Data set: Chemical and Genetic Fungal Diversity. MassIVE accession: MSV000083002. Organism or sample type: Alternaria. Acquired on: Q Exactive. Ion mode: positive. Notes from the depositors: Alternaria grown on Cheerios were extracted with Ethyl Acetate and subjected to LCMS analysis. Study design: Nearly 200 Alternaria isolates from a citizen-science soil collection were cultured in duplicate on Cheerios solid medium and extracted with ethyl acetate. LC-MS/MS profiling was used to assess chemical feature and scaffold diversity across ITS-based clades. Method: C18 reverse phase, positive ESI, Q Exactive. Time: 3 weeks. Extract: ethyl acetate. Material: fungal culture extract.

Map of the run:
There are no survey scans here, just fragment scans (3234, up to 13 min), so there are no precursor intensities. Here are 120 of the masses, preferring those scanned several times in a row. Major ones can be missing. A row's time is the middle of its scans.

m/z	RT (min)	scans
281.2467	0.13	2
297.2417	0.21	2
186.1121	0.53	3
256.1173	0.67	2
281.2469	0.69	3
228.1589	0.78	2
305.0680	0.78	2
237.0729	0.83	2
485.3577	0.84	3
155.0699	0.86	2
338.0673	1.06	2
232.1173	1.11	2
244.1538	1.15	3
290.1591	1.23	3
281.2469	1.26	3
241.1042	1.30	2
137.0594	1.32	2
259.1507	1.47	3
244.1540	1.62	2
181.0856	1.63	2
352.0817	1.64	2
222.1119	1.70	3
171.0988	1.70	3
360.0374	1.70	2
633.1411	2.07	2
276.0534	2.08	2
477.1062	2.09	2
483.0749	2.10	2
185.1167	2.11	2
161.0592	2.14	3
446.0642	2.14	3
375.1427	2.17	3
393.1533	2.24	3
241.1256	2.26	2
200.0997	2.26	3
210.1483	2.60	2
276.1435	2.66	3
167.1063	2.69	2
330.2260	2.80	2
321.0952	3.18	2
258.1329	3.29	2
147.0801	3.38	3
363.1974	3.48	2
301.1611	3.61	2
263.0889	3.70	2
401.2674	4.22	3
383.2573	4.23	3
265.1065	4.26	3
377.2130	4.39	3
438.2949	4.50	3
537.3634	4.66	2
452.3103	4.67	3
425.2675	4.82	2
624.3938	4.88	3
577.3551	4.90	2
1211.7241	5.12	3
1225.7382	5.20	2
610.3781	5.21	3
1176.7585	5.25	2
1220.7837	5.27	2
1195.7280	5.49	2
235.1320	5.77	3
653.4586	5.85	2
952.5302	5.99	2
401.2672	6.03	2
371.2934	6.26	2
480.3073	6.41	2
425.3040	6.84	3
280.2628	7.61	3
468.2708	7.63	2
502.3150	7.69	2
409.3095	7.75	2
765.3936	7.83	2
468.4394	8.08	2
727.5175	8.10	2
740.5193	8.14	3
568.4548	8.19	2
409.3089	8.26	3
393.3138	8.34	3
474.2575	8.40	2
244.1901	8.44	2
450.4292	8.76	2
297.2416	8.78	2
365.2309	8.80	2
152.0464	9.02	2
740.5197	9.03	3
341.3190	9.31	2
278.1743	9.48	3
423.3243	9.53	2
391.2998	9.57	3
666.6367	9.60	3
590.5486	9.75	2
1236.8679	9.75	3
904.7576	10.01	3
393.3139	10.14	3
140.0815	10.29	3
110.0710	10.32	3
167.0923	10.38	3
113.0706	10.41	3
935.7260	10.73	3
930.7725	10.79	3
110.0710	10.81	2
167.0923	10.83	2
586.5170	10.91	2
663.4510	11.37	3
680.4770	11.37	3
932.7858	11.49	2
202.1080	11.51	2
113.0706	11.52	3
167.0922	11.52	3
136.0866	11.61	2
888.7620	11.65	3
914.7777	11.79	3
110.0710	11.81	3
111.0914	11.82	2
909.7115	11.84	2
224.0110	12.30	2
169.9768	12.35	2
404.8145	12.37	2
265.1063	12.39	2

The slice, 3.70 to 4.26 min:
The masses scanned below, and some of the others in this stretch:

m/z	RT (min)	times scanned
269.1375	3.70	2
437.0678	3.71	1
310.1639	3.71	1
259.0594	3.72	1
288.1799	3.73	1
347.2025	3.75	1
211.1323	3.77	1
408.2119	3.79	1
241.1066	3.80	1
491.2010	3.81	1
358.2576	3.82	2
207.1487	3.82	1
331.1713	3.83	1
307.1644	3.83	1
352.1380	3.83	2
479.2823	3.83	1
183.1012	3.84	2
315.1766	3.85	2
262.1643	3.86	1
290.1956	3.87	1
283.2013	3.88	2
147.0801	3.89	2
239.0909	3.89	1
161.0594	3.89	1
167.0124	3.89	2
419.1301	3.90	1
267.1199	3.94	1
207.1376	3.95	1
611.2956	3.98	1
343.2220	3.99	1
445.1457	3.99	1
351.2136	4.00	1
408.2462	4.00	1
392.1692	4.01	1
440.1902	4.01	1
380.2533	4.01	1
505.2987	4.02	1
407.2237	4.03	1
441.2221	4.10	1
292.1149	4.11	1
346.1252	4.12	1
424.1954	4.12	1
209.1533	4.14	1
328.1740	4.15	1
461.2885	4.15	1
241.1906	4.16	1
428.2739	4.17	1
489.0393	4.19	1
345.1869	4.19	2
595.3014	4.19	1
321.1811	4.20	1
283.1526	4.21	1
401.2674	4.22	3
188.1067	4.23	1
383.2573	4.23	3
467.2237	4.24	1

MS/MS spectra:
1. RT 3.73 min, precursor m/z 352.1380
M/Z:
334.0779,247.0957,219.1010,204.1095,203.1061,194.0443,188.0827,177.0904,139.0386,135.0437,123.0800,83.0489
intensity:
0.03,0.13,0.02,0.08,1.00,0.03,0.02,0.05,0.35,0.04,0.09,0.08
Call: Best ion formula, uncertain: C17H22NO7+. Estimated probability 0.89.
Peak assignments:
247.0957 = C14H15O4+ (loss of C3H7NO3)
203.1061 = C13H15O2+ (loss of C4H7NO5)
177.0904 = C11H13O2+ (loss of C6H9NO5)
139.0386 = C7H7O3+
135.0437 = C8H7O2+
123.0800 = C8H11O+
83.0489 = C5H7O+

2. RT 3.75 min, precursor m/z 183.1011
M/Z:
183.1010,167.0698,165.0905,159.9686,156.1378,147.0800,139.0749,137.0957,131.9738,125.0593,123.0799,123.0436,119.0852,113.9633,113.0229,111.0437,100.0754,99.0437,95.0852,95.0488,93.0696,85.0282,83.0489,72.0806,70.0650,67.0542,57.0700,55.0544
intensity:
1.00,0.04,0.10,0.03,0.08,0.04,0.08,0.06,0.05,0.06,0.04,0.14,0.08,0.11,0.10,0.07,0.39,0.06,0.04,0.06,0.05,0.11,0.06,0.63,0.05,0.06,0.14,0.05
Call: The ion is C10H15O3+.

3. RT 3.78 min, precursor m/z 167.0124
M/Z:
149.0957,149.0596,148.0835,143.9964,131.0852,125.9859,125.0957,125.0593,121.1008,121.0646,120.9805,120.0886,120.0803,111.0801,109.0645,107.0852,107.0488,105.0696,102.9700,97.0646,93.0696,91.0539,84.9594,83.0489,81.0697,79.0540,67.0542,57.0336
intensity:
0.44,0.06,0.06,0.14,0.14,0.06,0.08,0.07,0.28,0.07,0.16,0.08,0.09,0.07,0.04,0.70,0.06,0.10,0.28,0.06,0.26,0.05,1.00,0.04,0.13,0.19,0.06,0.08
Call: Likely inorganic or metal-containing ion. A better scan would help confirm this. Estimated probability 0.78.

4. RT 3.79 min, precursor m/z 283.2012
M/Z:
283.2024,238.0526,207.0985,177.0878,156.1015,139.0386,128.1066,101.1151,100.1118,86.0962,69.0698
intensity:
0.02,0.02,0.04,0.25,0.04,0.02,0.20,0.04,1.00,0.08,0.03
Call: Best ion formula, uncertain: C15H27N2O3+. This ion alone may not settle the call. Estimated probability 0.64.
Peak assignments:
283.2024 = C15H27N2O3+ precursor
128.1066 = C7H14NO+ (loss of C8H13NO2)
100.1118 = C6H14N+ (loss of C9H13NO3)
86.0962 = C5H12N+ (loss of C10H15NO3)

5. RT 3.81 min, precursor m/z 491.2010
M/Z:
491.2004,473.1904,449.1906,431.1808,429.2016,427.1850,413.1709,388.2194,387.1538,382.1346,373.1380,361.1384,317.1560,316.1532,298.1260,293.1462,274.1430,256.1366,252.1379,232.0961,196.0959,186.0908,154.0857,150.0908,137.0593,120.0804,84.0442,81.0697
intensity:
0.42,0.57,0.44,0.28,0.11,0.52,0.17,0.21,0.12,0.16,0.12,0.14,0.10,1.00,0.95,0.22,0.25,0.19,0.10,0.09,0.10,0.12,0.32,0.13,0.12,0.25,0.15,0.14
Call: Best ion formula, uncertain: C24H31N2O9+. Estimated probability 0.56.
Peak assignments:
491.2004 = C24H31N2O9+ precursor
473.1904 = C24H29N2O8+ (loss of H2O)
449.1906 = C22H29N2O8+ (loss of C2H2O)
431.1808 = C22H27N2O7+ (loss of C2H4O2)
429.2016 = C23H29N2O6+ (loss of CH2O3)
427.1850 = C23H27N2O6+ (loss of CH2O2 + H2O)
413.1709 = C22H25N2O6+ (loss of C2H6O3)
387.1538 = C20H23N2O6+ (loss of C4H8O3)
382.1346 = C17H22N2O8+•
373.1380 = C19H21N2O6+ (loss of C5H10O3)
361.1384 = C18H21N2O6+ (loss of C6H10O3)
316.1532 = C18H22NO4+ (loss of C6H9NO5)
274.1430 = C16H20NO3+
252.1379 = C17H18NO+
232.0961 = C13H14NO3+
196.0959 = C10H14NO3+
186.0908 = C12H12NO+
154.0857 = C8H12NO2+
150.0908 = C9H12NO+
137.0593 = C8H9O2+
120.0804 = C8H10N+
84.0442 = C4H6NO+
81.0697 = C6H9+

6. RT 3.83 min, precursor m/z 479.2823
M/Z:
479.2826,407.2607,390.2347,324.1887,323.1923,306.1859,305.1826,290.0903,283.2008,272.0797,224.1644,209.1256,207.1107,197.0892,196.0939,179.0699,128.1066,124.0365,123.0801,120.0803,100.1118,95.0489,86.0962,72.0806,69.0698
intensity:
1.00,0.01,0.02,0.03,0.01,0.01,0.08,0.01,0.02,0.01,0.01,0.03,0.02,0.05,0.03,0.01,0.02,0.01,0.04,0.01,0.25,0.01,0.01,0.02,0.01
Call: Fragments with one fitting formula: 128.1066 C7H14NO+, 123.0801 C8H11O+, 100.1118 C6H14N+, 72.0806 C4H10N+.

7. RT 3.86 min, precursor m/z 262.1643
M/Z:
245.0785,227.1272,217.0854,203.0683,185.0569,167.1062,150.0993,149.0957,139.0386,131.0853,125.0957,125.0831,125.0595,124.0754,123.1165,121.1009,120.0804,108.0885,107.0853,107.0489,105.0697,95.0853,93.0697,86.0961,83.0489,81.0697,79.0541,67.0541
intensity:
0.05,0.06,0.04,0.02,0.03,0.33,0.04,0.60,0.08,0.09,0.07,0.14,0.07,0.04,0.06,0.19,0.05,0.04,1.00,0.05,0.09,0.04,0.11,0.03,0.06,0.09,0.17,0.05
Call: C12H24NO5+; most likely C12H20O5 as [M+NH4]+. No structure assigned. Estimated probability 0.99.
Peak assignments:
227.1272 = C12H19O4+ (loss of H2O + NH3)
167.1062 = C10H15O2+
149.0957 = C10H13O+
139.0386 = C7H7O3+
131.0853 = C10H11+
125.0957 = C8H13O+ (loss of C4H11NO4)
125.0595 = C7H9O2+
123.1165 = C9H15+ (loss of C3H9NO5)
121.1009 = C9H13+
107.0853 = C8H11+
107.0489 = C7H7O+
105.0697 = C8H9+
93.0697 = C7H9+
83.0489 = C5H7O+ (loss of C7H17NO4)
81.0697 = C6H9+ (loss of C6H15NO5)
79.0541 = C6H7+
67.0541 = C5H7+ (loss of C7H17NO5)

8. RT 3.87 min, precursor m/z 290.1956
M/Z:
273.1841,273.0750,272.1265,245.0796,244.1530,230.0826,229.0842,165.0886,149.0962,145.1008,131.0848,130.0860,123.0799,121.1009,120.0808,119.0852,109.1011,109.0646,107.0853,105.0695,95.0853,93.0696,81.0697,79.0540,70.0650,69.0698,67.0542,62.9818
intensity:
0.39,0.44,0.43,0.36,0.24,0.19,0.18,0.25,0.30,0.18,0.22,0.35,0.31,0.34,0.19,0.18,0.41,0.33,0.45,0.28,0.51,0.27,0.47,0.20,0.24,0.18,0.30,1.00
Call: Best ion formula, uncertain: C14H28NO5+. A better scan would help confirm this. Estimated probability 0.84.
Peak assignments:
244.1530 = C12H22NO4+ (loss of C2H6O)
149.0962 = C10H13O+
145.1008 = C11H13+
131.0848 = C10H11+
123.0799 = C8H11O+
121.1009 = C9H13+
119.0852 = C9H11+
109.1011 = C8H13+ (loss of C6H15NO5)
109.0646 = C7H9O+
107.0853 = C8H11+
105.0695 = C8H9+
95.0853 = C7H11+ (loss of C7H17NO5)
93.0696 = C7H9+
81.0697 = C6H9+
79.0540 = C6H7+
69.0698 = C5H9+
67.0542 = C5H7+

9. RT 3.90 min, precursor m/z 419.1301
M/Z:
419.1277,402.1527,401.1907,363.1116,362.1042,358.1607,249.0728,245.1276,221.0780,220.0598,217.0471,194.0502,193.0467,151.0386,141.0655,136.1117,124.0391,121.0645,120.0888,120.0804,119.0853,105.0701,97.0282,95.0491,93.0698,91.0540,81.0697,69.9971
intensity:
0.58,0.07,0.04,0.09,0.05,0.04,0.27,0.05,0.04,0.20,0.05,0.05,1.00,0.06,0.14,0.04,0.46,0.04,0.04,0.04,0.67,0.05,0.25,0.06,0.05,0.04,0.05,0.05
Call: C19H24NaO9+; most likely C19H24O9 as [M+Na]+. No structure assigned. Estimated probability 0.97.
Peak assignments:
419.1277 = C19H24NaO9+ precursor
249.0728 = C11H14NaO5+ (loss of C8H10O4)
217.0471 = C10H10NaO4+
193.0467 = C8H10NaO4+
151.0386 = C8H7O3+
119.0853 = C9H11+
105.0701 = C8H9+
97.0282 = C5H5O2+
95.0491 = C6H7O+
93.0698 = C7H9+
81.0697 = C6H9+

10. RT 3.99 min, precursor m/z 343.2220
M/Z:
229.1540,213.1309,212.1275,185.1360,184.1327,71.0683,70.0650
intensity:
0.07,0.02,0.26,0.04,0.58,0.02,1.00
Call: C17H31N2O5+; most likely C17H30N2O5 as [M+H]+. No structure assigned. Estimated probability 0.98. Likely class: Carboxylic acids and derivatives.
Peak assignments:
229.1540 = C11H21N2O3+ (loss of C6H10O2)
212.1275 = C11H18NO3+ (loss of C6H13NO2)
184.1327 = C10H18NO2+ (loss of C7H13NO3)
70.0650 = C4H8N+

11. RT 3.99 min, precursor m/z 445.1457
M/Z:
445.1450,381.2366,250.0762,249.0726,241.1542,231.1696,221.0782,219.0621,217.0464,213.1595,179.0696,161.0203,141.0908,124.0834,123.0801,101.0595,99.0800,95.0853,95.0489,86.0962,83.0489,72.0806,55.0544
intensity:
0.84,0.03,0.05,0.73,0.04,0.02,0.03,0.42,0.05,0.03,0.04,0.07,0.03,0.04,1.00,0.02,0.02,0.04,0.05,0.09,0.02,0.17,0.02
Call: C21H26NaO9+; most likely C21H26O9 as [M+Na]+. No structure assigned. Estimated probability 0.95.
Peak assignments:
445.1450 = C21H26NaO9+ precursor
249.0726 = C11H14NaO5+ (loss of C10H12O4)
219.0621 = C10H12NaO4+
217.0464 = C10H10NaO4+
161.0203 = C7H6NaO3+
123.0801 = C8H11O+
95.0489 = C6H7O+

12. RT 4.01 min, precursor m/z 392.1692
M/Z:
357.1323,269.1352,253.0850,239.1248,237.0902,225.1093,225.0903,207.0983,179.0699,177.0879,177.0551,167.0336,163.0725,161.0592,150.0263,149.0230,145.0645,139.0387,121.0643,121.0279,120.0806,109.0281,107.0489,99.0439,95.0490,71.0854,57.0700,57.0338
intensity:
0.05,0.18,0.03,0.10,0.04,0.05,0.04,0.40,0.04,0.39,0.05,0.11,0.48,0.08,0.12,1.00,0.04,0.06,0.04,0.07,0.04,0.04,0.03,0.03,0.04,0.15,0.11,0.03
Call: C20H26NO7+; most likely C20H22O7 as [M+NH4]+. No structure assigned. Much of the strong signal is not assigned to this ion.

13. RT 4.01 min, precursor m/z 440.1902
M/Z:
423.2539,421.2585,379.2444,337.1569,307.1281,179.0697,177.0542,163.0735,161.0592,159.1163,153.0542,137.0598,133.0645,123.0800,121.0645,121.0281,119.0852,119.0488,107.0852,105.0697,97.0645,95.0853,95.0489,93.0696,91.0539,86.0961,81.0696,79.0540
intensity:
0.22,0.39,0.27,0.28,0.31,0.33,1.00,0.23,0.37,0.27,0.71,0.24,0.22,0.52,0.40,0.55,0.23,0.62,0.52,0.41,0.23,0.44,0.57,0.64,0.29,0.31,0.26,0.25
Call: Elutes with scan 11, and together they fit one molecule, C21H26O9, as [M+Na]+ there and [M+NH4]+ here. So this ion is probably C21H30NO9+.
Peak assignments:
179.0697 = C10H11O3+
177.0542 = C10H9O3+
161.0592 = C10H9O2+
159.1163 = C12H15+
153.0542 = C8H9O3+
137.0598 = C8H9O2+
133.0645 = C9H9O+
123.0800 = C8H11O+
121.0645 = C8H9O+
121.0281 = C7H5O2+
119.0852 = C9H11+
119.0488 = C8H7O+
107.0852 = C8H11+
105.0697 = C8H9+
97.0645 = C6H9O+
95.0853 = C7H11+
95.0489 = C6H7O+
93.0696 = C7H9+
91.0539 = C7H7+
81.0696 = C6H9+
79.0540 = C6H7+

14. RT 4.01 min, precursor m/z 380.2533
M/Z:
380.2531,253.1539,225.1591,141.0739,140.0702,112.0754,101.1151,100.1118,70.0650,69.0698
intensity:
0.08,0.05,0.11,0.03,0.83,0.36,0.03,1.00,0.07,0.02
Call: The ion is C20H34N3O4+. Estimated probability 0.98.
Peak assignments:
380.2531 = C20H34N3O4+ precursor
253.1539 = C13H21N2O3+ (loss of C7H13NO)
225.1591 = C12H21N2O2+ (loss of C8H13NO2)
140.0702 = C7H10NO2+
112.0754 = C6H10NO+
100.1118 = C6H14N+
70.0650 = C4H8N+

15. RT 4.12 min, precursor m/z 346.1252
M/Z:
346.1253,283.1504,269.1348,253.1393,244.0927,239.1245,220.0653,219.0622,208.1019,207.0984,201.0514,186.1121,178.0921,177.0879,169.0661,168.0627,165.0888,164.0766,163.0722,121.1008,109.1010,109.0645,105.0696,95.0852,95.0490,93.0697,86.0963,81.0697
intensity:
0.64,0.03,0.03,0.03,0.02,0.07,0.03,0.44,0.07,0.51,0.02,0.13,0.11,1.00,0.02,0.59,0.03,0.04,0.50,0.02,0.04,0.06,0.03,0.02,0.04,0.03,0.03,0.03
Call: C16H21NNaO6+; most likely C16H21NO6 as [M+Na]+. No structure assigned. Estimated probability 0.93.
Peak assignments:
346.1253 = C16H21NNaO6+ precursor
219.0622 = C10H12NaO4+ (loss of C6H9NO2)
207.0984 = C10H16NaO3+ (loss of C6H5NO3)
186.1121 = C9H16NO3+ (loss of C7H5NaO3)
177.0879 = C9H14NaO2+ (loss of C7H7NO4)
168.0627 = C6H11NNaO3+ (loss of C10H10O3)
163.0722 = C8H12NaO2+ (loss of C8H9NO4)
109.0645 = C7H9O+

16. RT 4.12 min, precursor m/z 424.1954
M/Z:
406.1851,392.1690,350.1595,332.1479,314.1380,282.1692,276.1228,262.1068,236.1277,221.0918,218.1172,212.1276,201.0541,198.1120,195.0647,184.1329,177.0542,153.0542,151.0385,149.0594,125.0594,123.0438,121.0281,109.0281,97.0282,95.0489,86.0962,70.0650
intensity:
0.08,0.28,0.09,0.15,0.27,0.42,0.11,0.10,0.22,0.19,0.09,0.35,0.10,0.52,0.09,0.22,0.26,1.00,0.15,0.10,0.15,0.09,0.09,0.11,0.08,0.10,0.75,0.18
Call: The ion is C21H30NO8+. Estimated probability 0.99.
Peak assignments:
406.1851 = C21H28NO7+ (loss of H2O)
392.1690 = C20H26NO7+ (loss of CH4O)
350.1595 = C18H24NO6+ (loss of C3H6O2)
332.1479 = C18H22NO5+ (loss of C3H8O3)
314.1380 = C18H20NO4+
282.1692 = C15H24NO4+ (loss of C6H6O4)
276.1228 = C15H18NO4+ (loss of C6H12O4)
262.1068 = C14H16NO4+ (loss of C7H14O4)
236.1277 = C13H18NO3+ (loss of C8H12O5)
218.1172 = C13H16NO2+
212.1276 = C11H18NO3+
201.0541 = C12H9O3+
198.1120 = C10H16NO3+
195.0647 = C10H11O4+
184.1329 = C10H18NO2+
177.0542 = C10H9O3+
153.0542 = C8H9O3+
151.0385 = C8H7O3+
149.0594 = C9H9O2+
125.0594 = C7H9O2+
123.0438 = C7H7O2+
121.0281 = C7H5O2+
109.0281 = C6H5O2+
97.0282 = C5H5O2+
95.0489 = C6H7O+
86.0962 = C5H12N+
70.0650 = C4H8N+

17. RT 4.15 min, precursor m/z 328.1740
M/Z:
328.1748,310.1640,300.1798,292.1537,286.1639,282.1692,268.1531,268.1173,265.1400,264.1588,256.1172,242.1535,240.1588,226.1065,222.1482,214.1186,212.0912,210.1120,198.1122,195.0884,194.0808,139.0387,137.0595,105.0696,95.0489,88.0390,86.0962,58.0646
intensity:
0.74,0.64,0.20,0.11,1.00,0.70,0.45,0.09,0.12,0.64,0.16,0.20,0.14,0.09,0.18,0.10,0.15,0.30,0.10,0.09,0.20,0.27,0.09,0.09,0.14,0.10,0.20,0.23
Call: Best ion formula, uncertain: C16H26NO6+. Estimated probability 0.81.
Peak assignments:
328.1748 = C16H26NO6+ precursor
310.1640 = C16H24NO5+ (loss of H2O)
300.1798 = C15H26NO5+ (loss of CO)
292.1537 = C16H22NO4+ (loss of 2 H2O)
286.1639 = C14H24NO5+ (loss of C2H2O)
282.1692 = C15H24NO4+ (loss of CH2O2)
268.1531 = C14H22NO4+ (loss of C2H4O2)
268.1173 = C13H18NO5+ (loss of C3H8O)
264.1588 = C15H22NO3+ (loss of CH2O2 + H2O)
256.1172 = C12H18NO5+ (loss of C4H8O)
240.1588 = C13H22NO3+ (loss of C3H4O3)
226.1065 = C11H16NO4+ (loss of C5H10O2)
222.1482 = C13H20NO2+ (loss of C3H6O4)
212.0912 = C10H14NO4+ (loss of C6H12O2)
210.1120 = C11H16NO3+ (loss of C5H10O3)
198.1122 = C10H16NO3+ (loss of C6H10O3)
194.0808 = C10H12NO3+ (loss of C6H14O3)
139.0387 = C7H7O3+ (loss of C9H19NO3)
137.0595 = C8H9O2+ (loss of C8H17NO4)
105.0696 = C8H9+
95.0489 = C6H7O+
88.0390 = C3H6NO2+
86.0962 = C5H12N+
58.0646 = C3H8N+

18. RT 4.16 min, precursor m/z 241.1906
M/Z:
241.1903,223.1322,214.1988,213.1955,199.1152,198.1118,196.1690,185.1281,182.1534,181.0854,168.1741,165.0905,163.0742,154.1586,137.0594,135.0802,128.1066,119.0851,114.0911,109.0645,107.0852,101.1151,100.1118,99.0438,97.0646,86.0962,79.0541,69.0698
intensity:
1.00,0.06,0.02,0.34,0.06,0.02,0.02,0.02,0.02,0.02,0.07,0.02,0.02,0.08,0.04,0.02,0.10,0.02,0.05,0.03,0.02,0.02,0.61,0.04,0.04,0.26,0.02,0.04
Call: The ion is C13H25N2O2+. Estimated probability 1.00. Likely class: Carboxylic acids and derivatives.
Peak assignments:
241.1903 = C13H25N2O2+ precursor
213.1955 = C12H25N2O+ (loss of CO)
168.1741 = C11H22N+ (loss of C2H3NO2)
154.1586 = C10H20N+ (loss of C3H5NO2)
128.1066 = C7H14NO+ (loss of C6H11NO)
114.0911 = C6H12NO+ (loss of C7H13NO)
109.0645 = C7H9O+ (loss of C6H16N2O)
100.1118 = C6H14N+ (loss of C7H11NO2)
99.0438 = C5H7O2+ (loss of C8H18N2)
97.0646 = C6H9O+ (loss of C7H16N2O)
86.0962 = C5H12N+ (loss of C8H13NO2)
69.0698 = C5H9+ (loss of C8H16N2O2)

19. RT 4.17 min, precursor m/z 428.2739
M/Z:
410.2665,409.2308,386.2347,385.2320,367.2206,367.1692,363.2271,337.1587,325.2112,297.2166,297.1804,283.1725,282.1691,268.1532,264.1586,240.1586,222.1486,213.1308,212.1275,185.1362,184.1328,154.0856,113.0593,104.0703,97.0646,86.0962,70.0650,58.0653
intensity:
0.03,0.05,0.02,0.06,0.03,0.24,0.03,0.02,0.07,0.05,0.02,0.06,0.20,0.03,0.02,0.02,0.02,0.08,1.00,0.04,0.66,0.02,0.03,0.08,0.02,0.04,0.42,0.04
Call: Best ion formula, uncertain: C21H38N3O6+. Estimated probability 0.83.
Peak assignments:
385.2320 = C19H33N2O6+ (loss of C2H5N)
325.2112 = C17H29N2O4+ (loss of C4H9NO2)
297.2166 = C16H29N2O3+ (loss of C5H9NO3)
282.1691 = C15H24NO4+ (loss of C6H14N2O2)
212.1275 = C11H18NO3+
184.1328 = C10H18NO2+
104.0703 = C4H10NO2+
86.0962 = C5H12N+
70.0650 = C4H8N+
58.0653 = C3H8N+

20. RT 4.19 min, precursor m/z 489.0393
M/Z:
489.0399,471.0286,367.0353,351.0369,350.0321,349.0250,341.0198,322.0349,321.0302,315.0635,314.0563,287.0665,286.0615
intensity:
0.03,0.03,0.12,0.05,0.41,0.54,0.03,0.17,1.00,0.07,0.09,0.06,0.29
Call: Best ion formula, uncertain: C23H18ClO8S+. Estimated probability 0.81.
Peak assignments:
489.0399 = C23H18ClO8S+ precursor
367.0353 = C20H12ClO5+ (loss of C3H6O3S)
350.0321 = C20H11ClO4+•
349.0250 = C20H10ClO4+ (loss of C3H8O4S)
321.0302 = C19H10ClO3+ (loss of C4H8O5S)
315.0635 = C20H11O4+ (loss of C3H7ClO4S)
286.0615 = C19H10O3+•

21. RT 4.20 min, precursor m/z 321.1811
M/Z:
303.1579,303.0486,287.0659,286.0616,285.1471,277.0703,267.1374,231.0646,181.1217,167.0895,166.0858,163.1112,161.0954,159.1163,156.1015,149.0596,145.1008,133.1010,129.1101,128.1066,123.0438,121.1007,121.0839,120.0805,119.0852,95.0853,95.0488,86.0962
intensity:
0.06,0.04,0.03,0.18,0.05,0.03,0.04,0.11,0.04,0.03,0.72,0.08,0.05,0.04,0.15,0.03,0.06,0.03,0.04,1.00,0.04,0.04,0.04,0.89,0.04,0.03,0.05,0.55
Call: C17H25N2O4+; most likely C17H24N2O4 as [M+H]+. No structure assigned. Estimated probability 0.98. Likely class: Carboxylic acids and derivatives.
Peak assignments:
166.0858 = C9H12NO2+ (loss of C8H13NO2)
163.1112 = C11H15O+ (loss of C6H10N2O3)
161.0954 = C11H13O+ (loss of C6H12N2O3)
159.1163 = C12H15+ (loss of C5H10N2O4)
156.1015 = C8H14NO2+ (loss of C9H11NO2)
145.1008 = C11H13+ (loss of C6H12N2O4)
128.1066 = C7H14NO+ (loss of C10H11NO3)
121.1007 = C9H13+
120.0805 = C8H10N+
119.0852 = C9H11+
95.0488 = C6H7O+
86.0962 = C5H12N+
Candidates for C17H24N2O4 [M+H]+, with the chance of each:
CC(=O)NC(CC(C)C)C(=O)NC(Cc1ccccc1)C(=O)O, p=20%
CCC(C)C(NC(C)=O)C(=O)NC(Cc1ccccc1)C(=O)O (in silico), p=16%
other, p=64%

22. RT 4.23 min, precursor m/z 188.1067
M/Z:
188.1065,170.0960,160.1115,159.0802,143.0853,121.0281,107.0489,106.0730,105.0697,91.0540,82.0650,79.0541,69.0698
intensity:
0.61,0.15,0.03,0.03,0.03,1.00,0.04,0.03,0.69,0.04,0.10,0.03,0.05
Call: The ion is C12H14NO+.

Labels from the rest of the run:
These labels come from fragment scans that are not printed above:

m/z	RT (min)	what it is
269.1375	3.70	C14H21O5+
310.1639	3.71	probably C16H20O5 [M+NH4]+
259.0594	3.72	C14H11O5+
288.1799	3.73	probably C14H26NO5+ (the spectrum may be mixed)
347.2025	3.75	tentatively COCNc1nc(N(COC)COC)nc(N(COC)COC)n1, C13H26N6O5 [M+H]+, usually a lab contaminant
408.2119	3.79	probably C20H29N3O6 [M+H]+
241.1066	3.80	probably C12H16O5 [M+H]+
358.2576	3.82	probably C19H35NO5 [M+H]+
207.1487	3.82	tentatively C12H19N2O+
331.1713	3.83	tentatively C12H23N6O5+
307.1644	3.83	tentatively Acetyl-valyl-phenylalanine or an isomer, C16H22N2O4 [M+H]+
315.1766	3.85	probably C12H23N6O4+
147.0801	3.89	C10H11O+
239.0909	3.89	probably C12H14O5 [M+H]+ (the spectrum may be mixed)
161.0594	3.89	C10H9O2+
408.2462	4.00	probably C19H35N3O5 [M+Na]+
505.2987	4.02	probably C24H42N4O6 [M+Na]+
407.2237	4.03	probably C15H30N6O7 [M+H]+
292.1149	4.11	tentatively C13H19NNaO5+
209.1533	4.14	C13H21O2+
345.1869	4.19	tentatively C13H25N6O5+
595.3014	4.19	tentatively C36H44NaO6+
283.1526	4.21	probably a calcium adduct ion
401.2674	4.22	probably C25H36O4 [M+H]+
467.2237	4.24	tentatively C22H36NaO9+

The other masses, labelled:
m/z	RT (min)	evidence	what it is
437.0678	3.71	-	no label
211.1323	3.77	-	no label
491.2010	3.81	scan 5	tentatively C24H31N2O9+
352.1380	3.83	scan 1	tentatively C17H22NO7+
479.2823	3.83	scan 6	no label
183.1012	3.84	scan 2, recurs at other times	probably C10H15O3+ (perhaps background, or a peak's tail)
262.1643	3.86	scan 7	probably C12H20O5 [M+NH4]+
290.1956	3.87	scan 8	tentatively C14H28NO5+
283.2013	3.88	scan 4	tentatively C15H27N2O3+
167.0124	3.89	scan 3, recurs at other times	probably an inorganic or metal-containing ion (perhaps background, or a peak's tail)
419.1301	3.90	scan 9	probably C19H24O9 [M+Na]+
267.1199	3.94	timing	probably [M+Na]+ of the molecule that gives 262.1643 (C12H20O5)
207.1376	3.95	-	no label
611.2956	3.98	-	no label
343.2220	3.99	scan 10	probably C17H30N2O5 [M+H]+
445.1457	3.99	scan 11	probably C21H26O9 [M+Na]+
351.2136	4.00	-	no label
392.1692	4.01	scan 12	probably C20H22O7 [M+NH4]+ (the spectrum may be mixed)
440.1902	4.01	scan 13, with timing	probably [M+NH4]+ of the molecule that gives 445.1457 (C21H26O9)
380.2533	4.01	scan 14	C20H34N3O4+
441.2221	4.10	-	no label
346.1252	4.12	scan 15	probably C16H21NO6 [M+Na]+
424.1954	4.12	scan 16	C21H30NO8+
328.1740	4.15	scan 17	tentatively C16H26NO6+
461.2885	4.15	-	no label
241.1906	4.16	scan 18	C13H25N2O2+
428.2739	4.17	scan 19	tentatively C21H38N3O6+
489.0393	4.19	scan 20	tentatively C23H18ClO8S+
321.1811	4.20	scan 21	probably C17H24N2O4 [M+H]+
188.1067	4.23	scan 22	probably C12H14NO+
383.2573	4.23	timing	probably [M+H-H2O]+ of the molecule that gives 401.2674 (C25H36O4)

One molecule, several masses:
- At 3.86 min, 2 masses probably come from one molecule, C12H20O5: 262.1643 [M+NH4]+ and 267.1199 [M+Na]+.
- At 3.99 min, 2 masses probably come from one molecule, C21H26O9: 445.1457 [M+Na]+ and 440.1902 [M+NH4]+.
- At 4.22 min, 2 masses probably come from one molecule, C25H36O4: 401.2674 [M+H]+ and 383.2573 [M+H-H2O]+.